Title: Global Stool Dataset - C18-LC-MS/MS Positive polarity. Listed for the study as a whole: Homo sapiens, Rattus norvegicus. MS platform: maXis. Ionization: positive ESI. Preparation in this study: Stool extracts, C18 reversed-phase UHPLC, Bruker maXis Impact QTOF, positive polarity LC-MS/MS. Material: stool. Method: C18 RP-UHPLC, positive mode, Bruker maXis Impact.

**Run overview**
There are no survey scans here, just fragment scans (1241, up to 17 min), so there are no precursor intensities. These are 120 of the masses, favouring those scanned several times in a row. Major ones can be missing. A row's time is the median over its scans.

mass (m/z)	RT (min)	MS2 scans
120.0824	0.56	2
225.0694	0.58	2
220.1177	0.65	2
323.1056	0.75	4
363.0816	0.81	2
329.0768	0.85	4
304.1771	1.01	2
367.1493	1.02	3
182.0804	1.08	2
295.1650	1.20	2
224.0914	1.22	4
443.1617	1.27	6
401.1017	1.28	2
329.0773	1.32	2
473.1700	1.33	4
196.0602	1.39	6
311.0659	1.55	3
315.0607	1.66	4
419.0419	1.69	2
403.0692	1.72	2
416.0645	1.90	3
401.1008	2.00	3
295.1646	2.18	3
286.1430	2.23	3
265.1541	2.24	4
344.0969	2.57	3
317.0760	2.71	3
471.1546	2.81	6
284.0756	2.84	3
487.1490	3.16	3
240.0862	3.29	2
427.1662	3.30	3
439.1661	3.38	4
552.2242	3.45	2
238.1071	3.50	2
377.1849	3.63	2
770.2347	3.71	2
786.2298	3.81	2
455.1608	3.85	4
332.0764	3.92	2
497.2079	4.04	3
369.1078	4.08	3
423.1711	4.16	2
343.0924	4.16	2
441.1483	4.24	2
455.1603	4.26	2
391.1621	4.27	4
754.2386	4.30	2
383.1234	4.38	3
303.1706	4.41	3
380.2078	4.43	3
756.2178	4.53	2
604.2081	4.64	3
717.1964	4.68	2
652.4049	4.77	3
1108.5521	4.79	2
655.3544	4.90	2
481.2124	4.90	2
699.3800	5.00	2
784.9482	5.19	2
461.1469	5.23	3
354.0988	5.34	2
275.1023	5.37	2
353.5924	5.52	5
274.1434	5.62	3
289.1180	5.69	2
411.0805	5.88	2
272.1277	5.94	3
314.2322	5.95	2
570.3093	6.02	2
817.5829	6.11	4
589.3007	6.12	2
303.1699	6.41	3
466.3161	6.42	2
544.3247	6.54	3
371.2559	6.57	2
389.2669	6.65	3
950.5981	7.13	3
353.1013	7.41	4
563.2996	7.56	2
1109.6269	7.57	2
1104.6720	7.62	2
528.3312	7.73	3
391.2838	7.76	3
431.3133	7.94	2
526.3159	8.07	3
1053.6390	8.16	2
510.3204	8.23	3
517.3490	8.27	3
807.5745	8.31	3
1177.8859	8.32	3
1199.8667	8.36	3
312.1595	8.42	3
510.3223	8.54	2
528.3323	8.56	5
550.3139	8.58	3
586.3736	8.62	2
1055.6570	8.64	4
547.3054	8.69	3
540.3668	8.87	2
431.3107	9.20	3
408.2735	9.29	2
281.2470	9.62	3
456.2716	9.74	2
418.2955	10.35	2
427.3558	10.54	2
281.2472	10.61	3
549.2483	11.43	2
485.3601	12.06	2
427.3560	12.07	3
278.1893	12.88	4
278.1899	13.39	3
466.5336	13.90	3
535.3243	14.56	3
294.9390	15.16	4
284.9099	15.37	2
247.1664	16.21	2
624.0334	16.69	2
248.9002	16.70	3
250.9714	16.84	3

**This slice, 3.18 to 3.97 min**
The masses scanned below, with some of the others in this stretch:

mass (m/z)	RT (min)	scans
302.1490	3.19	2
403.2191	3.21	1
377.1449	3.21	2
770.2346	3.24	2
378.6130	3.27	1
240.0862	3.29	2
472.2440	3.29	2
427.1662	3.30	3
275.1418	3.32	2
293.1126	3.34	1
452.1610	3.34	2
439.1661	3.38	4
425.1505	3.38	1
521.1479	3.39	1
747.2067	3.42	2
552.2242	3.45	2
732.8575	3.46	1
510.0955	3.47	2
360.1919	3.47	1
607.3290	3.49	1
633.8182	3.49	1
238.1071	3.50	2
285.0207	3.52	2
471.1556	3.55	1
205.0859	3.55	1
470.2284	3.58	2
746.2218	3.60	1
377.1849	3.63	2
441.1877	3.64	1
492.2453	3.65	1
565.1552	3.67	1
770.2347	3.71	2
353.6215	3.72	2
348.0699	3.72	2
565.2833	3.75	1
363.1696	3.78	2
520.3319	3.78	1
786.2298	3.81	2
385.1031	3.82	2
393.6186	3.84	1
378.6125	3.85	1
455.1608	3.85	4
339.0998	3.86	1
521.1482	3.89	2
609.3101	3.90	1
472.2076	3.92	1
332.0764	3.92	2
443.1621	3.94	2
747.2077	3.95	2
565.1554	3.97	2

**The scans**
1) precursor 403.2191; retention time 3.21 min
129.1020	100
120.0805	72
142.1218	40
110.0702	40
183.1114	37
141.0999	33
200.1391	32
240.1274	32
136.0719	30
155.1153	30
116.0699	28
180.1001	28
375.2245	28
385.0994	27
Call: Mass differences fit CO to 375.2245, C8H13NO5 to 200.1391. Fragments with one fitting formula: 129.1020 C6H13N2O+, 120.0805 C8H10N+, 116.0699 C5H10NO2+, 110.0702 C5H8N3+. Often a marker: 120.0805 (phenylalanine immonium), 110.0702 (histidine immonium); isomers are possible. Formula: undetermined. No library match.

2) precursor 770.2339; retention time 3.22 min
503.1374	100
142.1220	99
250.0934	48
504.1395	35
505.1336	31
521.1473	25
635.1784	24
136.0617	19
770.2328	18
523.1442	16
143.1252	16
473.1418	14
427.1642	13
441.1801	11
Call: Best ion formula, uncertain: C34H41N3NaO16+. Another ion of the same compound would help confirm this. Confidence 0.62.
Peak formulas, by exact mass:
142.1220 = C8H16NO+
250.0934 = C13H13N3NaO+
441.1801 = C27H25N2O4+
505.1336 = C24H25O12+
523.1442 = C24H27O13+
635.1784 = C27H34NNaO15+•
770.2328 = C34H41N3NaO16+ precursor

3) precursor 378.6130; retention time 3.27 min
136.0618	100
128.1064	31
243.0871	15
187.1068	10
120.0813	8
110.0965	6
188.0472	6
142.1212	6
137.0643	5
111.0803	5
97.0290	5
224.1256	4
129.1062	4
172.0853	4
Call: Fragments with one fitting formula: 120.0813 C8H10N+, 110.0965 C7H12N+. Formula: undetermined. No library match.

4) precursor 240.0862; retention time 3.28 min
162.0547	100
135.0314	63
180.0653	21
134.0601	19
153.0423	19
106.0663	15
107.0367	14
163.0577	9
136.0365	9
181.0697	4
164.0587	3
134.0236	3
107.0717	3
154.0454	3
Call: Ion C11H14NO5+, likely [M+H]+ of C11H13NO5; structure open. Confidence 0.98. Likely class: Carboxylic acids and derivatives.
Peak formulas, by exact mass:
107.0367 = C6H5NO+•
134.0601 = C8H8NO+ (C3H6O4 lost)
135.0314 = C7H5NO2+•
153.0423 = C7H7NO3+•
162.0547 = C9H8NO2+ (C2H6O3 lost)
180.0653 = C9H10NO3+ (C2H4O2 lost)

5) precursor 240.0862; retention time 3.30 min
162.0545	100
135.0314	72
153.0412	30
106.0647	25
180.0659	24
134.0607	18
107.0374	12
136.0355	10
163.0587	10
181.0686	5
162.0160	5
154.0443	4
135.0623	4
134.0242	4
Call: Ion C11H14NO5+, likely [M+H]+ of C11H13NO5; structure open. Confidence 0.98. Likely class: Carboxylic acids and derivatives.
Peak formulas, by exact mass:
106.0647 = C7H8N+ (C4H6O5 lost)
135.0314 = C7H5NO2+•
153.0412 = C7H7NO3+•
162.0545 = C9H8NO2+ (C2H6O3 lost)
180.0659 = C9H10NO3+ (C2H4O2 lost)

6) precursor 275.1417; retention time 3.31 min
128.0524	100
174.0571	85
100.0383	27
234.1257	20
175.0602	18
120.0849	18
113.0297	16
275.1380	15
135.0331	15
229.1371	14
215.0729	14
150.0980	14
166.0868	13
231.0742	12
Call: Mass differences fit CH2O2 to 229.1371. Formula candidates: C12H23N2O3S+ 0.77. The first would be C12H22N2O3S as [M+H]+. Assuming C12H23N2O3S+: assigned product ions: 229.1371 C11H21N2OS+, 215.0729 C10H15O3S+, 174.0571 C7H12NO2S+, 166.0868 C9H12NO2+, 128.0524 C6H10NS+, 100.0383 C4H6NO2+. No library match.

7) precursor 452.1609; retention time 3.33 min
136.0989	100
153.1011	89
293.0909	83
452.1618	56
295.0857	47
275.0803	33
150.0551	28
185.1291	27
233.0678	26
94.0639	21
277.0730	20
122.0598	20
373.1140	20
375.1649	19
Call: Formula: undetermined. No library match.

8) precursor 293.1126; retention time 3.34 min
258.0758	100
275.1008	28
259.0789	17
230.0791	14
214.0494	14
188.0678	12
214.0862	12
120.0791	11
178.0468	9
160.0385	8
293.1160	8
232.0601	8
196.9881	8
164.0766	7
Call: Composition C14H17N2O5+; not identified further. Confidence 0.94.
Peak formulas, by exact mass:
160.0385 = C9H6NO2+ (C5H11NO3 lost)
214.0494 = C12H8NO3+
214.0862 = C13H12NO2+ (CH5NO3 lost)
232.0601 = C12H10NO4+ (C2H7NO lost)
258.0758 = C14H12NO4+ (H2O + NH3 lost)
275.1008 = C14H15N2O4+ (H2O lost)

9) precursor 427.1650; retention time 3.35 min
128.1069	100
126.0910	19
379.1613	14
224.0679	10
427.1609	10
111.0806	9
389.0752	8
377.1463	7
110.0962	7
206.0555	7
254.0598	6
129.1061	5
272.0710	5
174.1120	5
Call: Ion C17H32ClN2O6S+, likely [M+H]+ of C17H31ClN2O6S; structure open. Confidence 0.73.
Peak formulas, by exact mass:
110.0962 = C7H12N+
111.0806 = C7H11O+
126.0910 = C7H12NO+
128.1069 = C7H14NO+
174.1120 = C8H16NO3+
224.0679 = C8H15ClNO4+
254.0598 = C9H17ClNO3S+ (C8H15NO3 lost)
272.0710 = C9H19ClNO4S+ (C8H13NO2 lost)
377.1463 = C16H26ClN2O6+
379.1613 = C16H28ClN2O6+ (CH4S lost)
427.1609 = C17H32ClN2O6S+ precursor
Structure candidates for C17H31ClN2O6S [M+H]+, most likely first:
CSC1OC(C(NC(=O)C2CCC(CO)CCN2)C(C)Cl)C(O)C(O)C1O (0.14)
CSC1OC(C(NC(=O)C2CC(CCO)CCN2)C(C)Cl)C(O)C(O)C1O (in silico) (0.04)
CSC1OC(C(NC(=O)C2CC(CCCO)CN2)C(C)Cl)C(O)C(O)C1O (in silico) (0.04)
other (0.78)

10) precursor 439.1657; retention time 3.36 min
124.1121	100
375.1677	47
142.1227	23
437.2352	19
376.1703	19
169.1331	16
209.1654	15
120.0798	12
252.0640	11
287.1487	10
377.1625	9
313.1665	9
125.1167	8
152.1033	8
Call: Fragments with one fitting formula: 142.1227 C8H16NO+, 124.1121 C8H14N+, 120.0798 C8H10N+. Formula: undetermined. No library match.

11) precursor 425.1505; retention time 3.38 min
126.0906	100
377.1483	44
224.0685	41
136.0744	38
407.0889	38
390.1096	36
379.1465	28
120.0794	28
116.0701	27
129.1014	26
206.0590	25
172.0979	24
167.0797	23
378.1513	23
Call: Mass differences fit CH4S to 377.1483. Fragments with one fitting formula: 116.0701 C5H10NO2+. Formula: undetermined. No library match.

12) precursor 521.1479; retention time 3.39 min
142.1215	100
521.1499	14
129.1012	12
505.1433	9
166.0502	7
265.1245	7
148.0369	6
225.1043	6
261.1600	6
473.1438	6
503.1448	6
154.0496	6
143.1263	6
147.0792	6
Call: Formula: undetermined. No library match.

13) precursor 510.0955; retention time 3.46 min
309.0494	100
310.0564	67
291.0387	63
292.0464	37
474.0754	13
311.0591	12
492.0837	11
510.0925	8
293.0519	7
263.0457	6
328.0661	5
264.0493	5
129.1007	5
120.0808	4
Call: Mass differences fit H2O to 492.0837, 2 H2O to 474.0754. Formula candidates: C24H20N3O8S+ 0.19. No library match.

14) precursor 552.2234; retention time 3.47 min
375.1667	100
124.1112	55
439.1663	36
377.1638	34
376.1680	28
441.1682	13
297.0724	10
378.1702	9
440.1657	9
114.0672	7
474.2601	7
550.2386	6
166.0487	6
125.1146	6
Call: Fragments with one fitting formula: 124.1112 C8H14N+. Formula: undetermined. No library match.

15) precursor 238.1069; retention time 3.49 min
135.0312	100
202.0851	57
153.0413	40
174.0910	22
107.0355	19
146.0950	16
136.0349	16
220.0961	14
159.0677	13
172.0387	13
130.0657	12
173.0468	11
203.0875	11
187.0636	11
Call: Ion C12H16NO4+, likely [M+H]+ of C12H15NO4; structure open. Confidence 0.96.
Peak formulas, by exact mass:
107.0355 = C6H5NO+•
130.0657 = C9H8N+ (C3H8O4 lost)
135.0312 = C7H5NO2+•
153.0413 = C7H7NO3+•
159.0677 = C10H9NO+•
172.0387 = C10H6NO2+
173.0468 = C10H7NO2+•
174.0910 = C11H12NO+ (CH2O2 + H2O lost)
202.0851 = C12H12NO2+ (2 H2O lost)
220.0961 = C12H14NO3+ (H2O lost)

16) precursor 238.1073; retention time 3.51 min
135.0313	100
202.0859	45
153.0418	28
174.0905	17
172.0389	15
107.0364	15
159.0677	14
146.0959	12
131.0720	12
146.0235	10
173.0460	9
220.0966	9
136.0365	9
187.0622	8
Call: Ion C12H16NO4+, likely [M+H]+ of C12H15NO4; structure open. Confidence 0.96.
Peak formulas, by exact mass:
107.0364 = C6H5NO+•
131.0720 = C9H9N+•
135.0313 = C7H5NO2+•
146.0959 = C10H12N+ (C2H4O4 lost)
153.0418 = C7H7NO3+•
159.0677 = C10H9NO+•
172.0389 = C10H6NO2+
174.0905 = C11H12NO+ (CH2O2 + H2O lost)
202.0859 = C12H12NO2+ (2 H2O lost)
220.0966 = C12H14NO3+ (H2O lost)

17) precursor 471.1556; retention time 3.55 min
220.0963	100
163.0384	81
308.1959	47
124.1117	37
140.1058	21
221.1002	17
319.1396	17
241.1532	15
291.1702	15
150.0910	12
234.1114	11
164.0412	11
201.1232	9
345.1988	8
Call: Fragments with one fitting formula: 124.1117 C8H14N+. Formula: undetermined. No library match.

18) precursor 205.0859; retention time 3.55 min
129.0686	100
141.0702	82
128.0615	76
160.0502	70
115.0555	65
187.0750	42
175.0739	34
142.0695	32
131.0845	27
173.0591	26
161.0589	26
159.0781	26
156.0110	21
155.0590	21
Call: Composition C12H13O3+; not identified further.

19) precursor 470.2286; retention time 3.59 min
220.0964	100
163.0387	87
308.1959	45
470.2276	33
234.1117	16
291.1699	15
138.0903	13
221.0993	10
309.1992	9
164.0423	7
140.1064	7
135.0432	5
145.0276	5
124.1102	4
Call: [M+H]+ of Di-caffeoyl-spermidine (C25H31N3O6); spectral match. N(CCCCNC(=O)C=Cc1ccc(O)c(O)c1)CCCNC(=O)C=Cc1ccc(O)c(O)c1.
Peak formulas, by exact mass:
163.0387 = C9H7O3+ caffeoyl acylium
220.0964 = C12H14NO3+ (*CCCNC(=O)C=Cc1ccc(O)c(O)c1)
234.1117 = C13H16NO3+ (*CCCCNC(=O)C=Cc1ccc(O)c(O)c1)
291.1699 = C16H23N2O3+ (C9H9NO3 lost)
308.1959 = C16H26N3O3+ (C9H6O3 lost)
470.2276 = C25H32N3O6+ precursor

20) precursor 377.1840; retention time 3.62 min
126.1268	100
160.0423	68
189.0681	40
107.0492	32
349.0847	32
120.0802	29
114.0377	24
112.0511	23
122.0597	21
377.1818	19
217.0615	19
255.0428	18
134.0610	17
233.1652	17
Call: Fragments with one fitting formula: 126.1268 C8H16N+, 120.0802 C8H10N+, 107.0492 C7H7O+. Often a marker: 120.0802 (phenylalanine immonium); isomers are possible. Formula: undetermined. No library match.

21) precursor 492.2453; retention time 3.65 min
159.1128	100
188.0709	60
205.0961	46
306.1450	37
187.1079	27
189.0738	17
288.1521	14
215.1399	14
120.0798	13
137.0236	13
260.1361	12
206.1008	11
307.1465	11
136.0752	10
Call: Ion C23H34N5O7+, likely [M+H]+ of C23H33N5O7; structure open. Confidence 0.94.
Peak formulas, by exact mass:
120.0798 = C8H10N+
136.0752 = C8H10NO+
137.0236 = C7H5O3+
159.1128 = C7H15N2O2+
187.1079 = C8H15N2O3+
188.0709 = C11H10NO2+
205.0961 = C11H13N2O2+
288.1521 = C7H22N5O7+
306.1450 = C15H20N3O4+ (C8H14N2O3 lost)
Structure candidates for C23H33N5O7 [M+H]+, most likely first:
CC(C)C(NC(=O)C(N)CO)C(=O)NC(C(=O)NC(Cc1c[nH]c2ccccc12)C(=O)O)C(C)O (in silico) (0.21)
other (0.79)

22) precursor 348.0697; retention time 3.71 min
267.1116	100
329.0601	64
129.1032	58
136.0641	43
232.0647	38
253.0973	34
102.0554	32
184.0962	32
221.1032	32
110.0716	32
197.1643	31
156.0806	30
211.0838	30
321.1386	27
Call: Fragments with one fitting formula: 156.0806 C11H10N+, 102.0554 C4H8NO2+. Formula: undetermined. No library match.

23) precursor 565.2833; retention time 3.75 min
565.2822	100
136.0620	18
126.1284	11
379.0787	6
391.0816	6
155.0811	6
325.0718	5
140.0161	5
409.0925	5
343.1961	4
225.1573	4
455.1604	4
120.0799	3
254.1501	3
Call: Fragments with one fitting formula: 120.0799 C8H10N+. Often a marker: 120.0799 (phenylalanine immonium); isomers are possible. Formula: undetermined. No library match.

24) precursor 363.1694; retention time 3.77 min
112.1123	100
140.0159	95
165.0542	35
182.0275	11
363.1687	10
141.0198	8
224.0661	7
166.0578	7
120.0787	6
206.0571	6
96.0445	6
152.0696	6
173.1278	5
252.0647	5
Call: Best ion formula, uncertain: C22H23N2O3+. Confidence 0.55.
Peak formulas, by exact mass:
96.0445 = C5H6NO+
112.1123 = C7H14N+
152.0696 = C8H10NO2+
165.0542 = C9H9O3+ (C13H14N2 lost)
252.0647 = C15H10NO3+ (C7H13N lost)
363.1687 = C22H23N2O3+ precursor

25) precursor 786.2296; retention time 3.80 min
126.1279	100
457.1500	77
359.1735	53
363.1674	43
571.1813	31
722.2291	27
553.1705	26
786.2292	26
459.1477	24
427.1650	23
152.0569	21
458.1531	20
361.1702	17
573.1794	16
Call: Fragments with one fitting formula: 126.1279 C8H16N+. Formula: undetermined. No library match.

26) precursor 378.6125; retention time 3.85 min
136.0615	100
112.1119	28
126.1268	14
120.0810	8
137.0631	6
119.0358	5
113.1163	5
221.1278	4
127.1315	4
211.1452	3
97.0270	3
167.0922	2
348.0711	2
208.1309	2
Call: Fragments with one fitting formula: 126.1268 C8H16N+, 120.0810 C8H10N+, 112.1119 C7H14N+. Formula: undetermined. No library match.

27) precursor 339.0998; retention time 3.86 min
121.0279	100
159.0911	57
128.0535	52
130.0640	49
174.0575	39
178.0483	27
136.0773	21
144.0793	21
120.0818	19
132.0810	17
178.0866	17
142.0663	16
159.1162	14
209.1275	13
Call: Ion C15H19N2O5S+, likely [M+H]+ of C15H18N2O5S; structure open. A better scan would help confirm this. Confidence 0.82.
Peak formulas, by exact mass:
121.0279 = C7H5O2+
128.0535 = C6H10NS+
130.0640 = C9H8N+
132.0810 = C9H10N+
159.0911 = C10H11N2+ (C5H8O5S lost)
159.1162 = C12H15+ (C3H4N2O5S lost)
174.0575 = C7H12NO2S+ (C8H7NO3 lost)
178.0866 = C10H12NO2+ (C5H7NO3S lost)
209.1275 = C11H17N2O2+ (C4H2O3S lost)
Structure candidates for C15H18N2O5S [M+H]+, most likely first:
CC1(C)SC(CNC(=O)C(=O)c2ccc(O)cc2)NC1C(=O)O (in silico) (0.10)
CC1(C)SC(C(C=O)NC(=O)c2ccccc2O)NC1C(=O)O (in silico) (0.04)
other (0.86)

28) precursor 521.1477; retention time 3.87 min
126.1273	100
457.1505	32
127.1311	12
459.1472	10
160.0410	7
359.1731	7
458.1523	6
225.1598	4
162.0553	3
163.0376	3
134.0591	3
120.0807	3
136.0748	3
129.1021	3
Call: Best ion formula, uncertain: C18H35ClN2O9PS+. Confidence 0.72. Likely class: Carboxylic acids and derivatives.
Peak formulas, by exact mass:
126.1273 = C8H16N+
459.1472 = C17H33ClN2O6PS+ (CH2O3 lost)
Structure candidates for C18H34ClN2O9PS [M+H]+, most likely first:
CCCC1CC(C(=O)NC(C(C)Cl)C2OC(S(C)=O)C(OP(=O)(O)O)C(O)C2O)N(C)C1 (0.13)
other (0.87)

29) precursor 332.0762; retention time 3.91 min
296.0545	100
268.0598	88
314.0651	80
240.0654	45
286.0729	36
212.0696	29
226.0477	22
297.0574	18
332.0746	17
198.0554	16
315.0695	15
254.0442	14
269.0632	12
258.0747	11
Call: Ion C16H14NO7+, likely [M+H]+ of C16H13NO7; structure open. Confidence 0.89.
Peak formulas, by exact mass:
198.0554 = C12H8NO2+ (C4H6O5 lost)
212.0696 = C13H10NO2+ (C3H4O5 lost)
226.0477 = C10H10O6+•
240.0654 = C14H10NO3+ (C2H4O4 lost)
254.0442 = C14H8NO4+ (C2H6O3 lost)
258.0747 = C14H12NO4+ (C2H2O3 lost)
268.0598 = C15H10NO4+ (CH2O2 + H2O lost)
296.0545 = C16H10NO5+ (2 H2O lost)
314.0651 = C16H12NO6+ (H2O lost)
332.0746 = C16H14NO7+ precursor

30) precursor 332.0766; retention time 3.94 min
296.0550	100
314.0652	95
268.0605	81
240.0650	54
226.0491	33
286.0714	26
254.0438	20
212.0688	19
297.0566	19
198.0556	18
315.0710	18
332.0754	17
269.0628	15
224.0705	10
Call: Ion C16H14NO7+, likely [M+H]+ of C16H13NO7; structure open. Confidence 0.90.
Peak formulas, by exact mass:
198.0556 = C12H8NO2+ (C4H6O5 lost)
212.0688 = C13H10NO2+ (C3H4O5 lost)
224.0705 = C14H10NO2+ (C2H4O5 lost)
226.0491 = C13H8NO3+ (C3H6O4 lost)
240.0650 = C14H10NO3+ (C2H4O4 lost)
254.0438 = C14H8NO4+ (C2H6O3 lost)
268.0605 = C15H10NO4+ (CH2O2 + H2O lost)
286.0714 = C15H12NO5+ (CH2O2 lost)
296.0550 = C16H10NO5+ (2 H2O lost)
314.0652 = C16H12NO6+ (H2O lost)
332.0754 = C16H14NO7+ precursor

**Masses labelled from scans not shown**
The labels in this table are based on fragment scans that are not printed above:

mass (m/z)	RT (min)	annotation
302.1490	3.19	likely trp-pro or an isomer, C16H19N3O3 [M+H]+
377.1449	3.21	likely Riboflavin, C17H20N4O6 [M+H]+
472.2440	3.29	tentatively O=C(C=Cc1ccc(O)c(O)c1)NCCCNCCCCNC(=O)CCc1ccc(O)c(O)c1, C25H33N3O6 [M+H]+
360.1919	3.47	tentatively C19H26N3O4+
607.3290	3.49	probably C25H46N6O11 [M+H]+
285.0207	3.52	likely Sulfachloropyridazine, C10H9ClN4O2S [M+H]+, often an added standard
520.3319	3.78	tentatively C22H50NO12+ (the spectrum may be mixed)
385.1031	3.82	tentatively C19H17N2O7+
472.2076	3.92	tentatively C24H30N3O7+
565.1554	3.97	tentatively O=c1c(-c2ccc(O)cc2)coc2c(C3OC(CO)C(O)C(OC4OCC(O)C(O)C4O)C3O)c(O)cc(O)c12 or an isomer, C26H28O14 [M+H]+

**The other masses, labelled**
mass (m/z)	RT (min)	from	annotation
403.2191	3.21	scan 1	unlabelled
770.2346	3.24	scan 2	tentatively C34H41N3NaO16+
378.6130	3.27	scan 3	unlabelled
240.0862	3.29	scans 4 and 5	probably C11H13NO5 [M+H]+
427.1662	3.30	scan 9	probably C17H31ClN2O6S [M+H]+
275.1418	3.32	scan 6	unlabelled
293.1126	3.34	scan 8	C14H17N2O5+
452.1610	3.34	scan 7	unlabelled
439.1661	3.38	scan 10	unlabelled
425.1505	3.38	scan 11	unlabelled
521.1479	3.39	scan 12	unlabelled
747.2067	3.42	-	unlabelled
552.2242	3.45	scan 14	unlabelled
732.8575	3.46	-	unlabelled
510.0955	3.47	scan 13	unlabelled
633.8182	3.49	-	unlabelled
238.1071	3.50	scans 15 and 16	probably C12H15NO4 [M+H]+
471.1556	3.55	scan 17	unlabelled
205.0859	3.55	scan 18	probably C12H13O3+
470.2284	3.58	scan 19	putatively Di-caffeoyl-spermidine, C25H31N3O6 [M+H]+
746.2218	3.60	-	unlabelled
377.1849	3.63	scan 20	unlabelled
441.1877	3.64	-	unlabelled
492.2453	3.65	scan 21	probably C23H33N5O7 [M+H]+
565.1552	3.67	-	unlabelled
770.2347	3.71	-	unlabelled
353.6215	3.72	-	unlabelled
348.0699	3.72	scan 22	unlabelled
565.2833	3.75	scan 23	unlabelled
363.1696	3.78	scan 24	tentatively C22H23N2O3+
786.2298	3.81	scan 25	unlabelled
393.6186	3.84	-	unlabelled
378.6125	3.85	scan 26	unlabelled
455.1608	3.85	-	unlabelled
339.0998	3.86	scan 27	probably C15H18N2O5S [M+H]+
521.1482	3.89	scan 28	tentatively C18H35ClN2O9PS+
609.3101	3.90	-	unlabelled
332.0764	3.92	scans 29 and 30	probably C16H13NO7 [M+H]+
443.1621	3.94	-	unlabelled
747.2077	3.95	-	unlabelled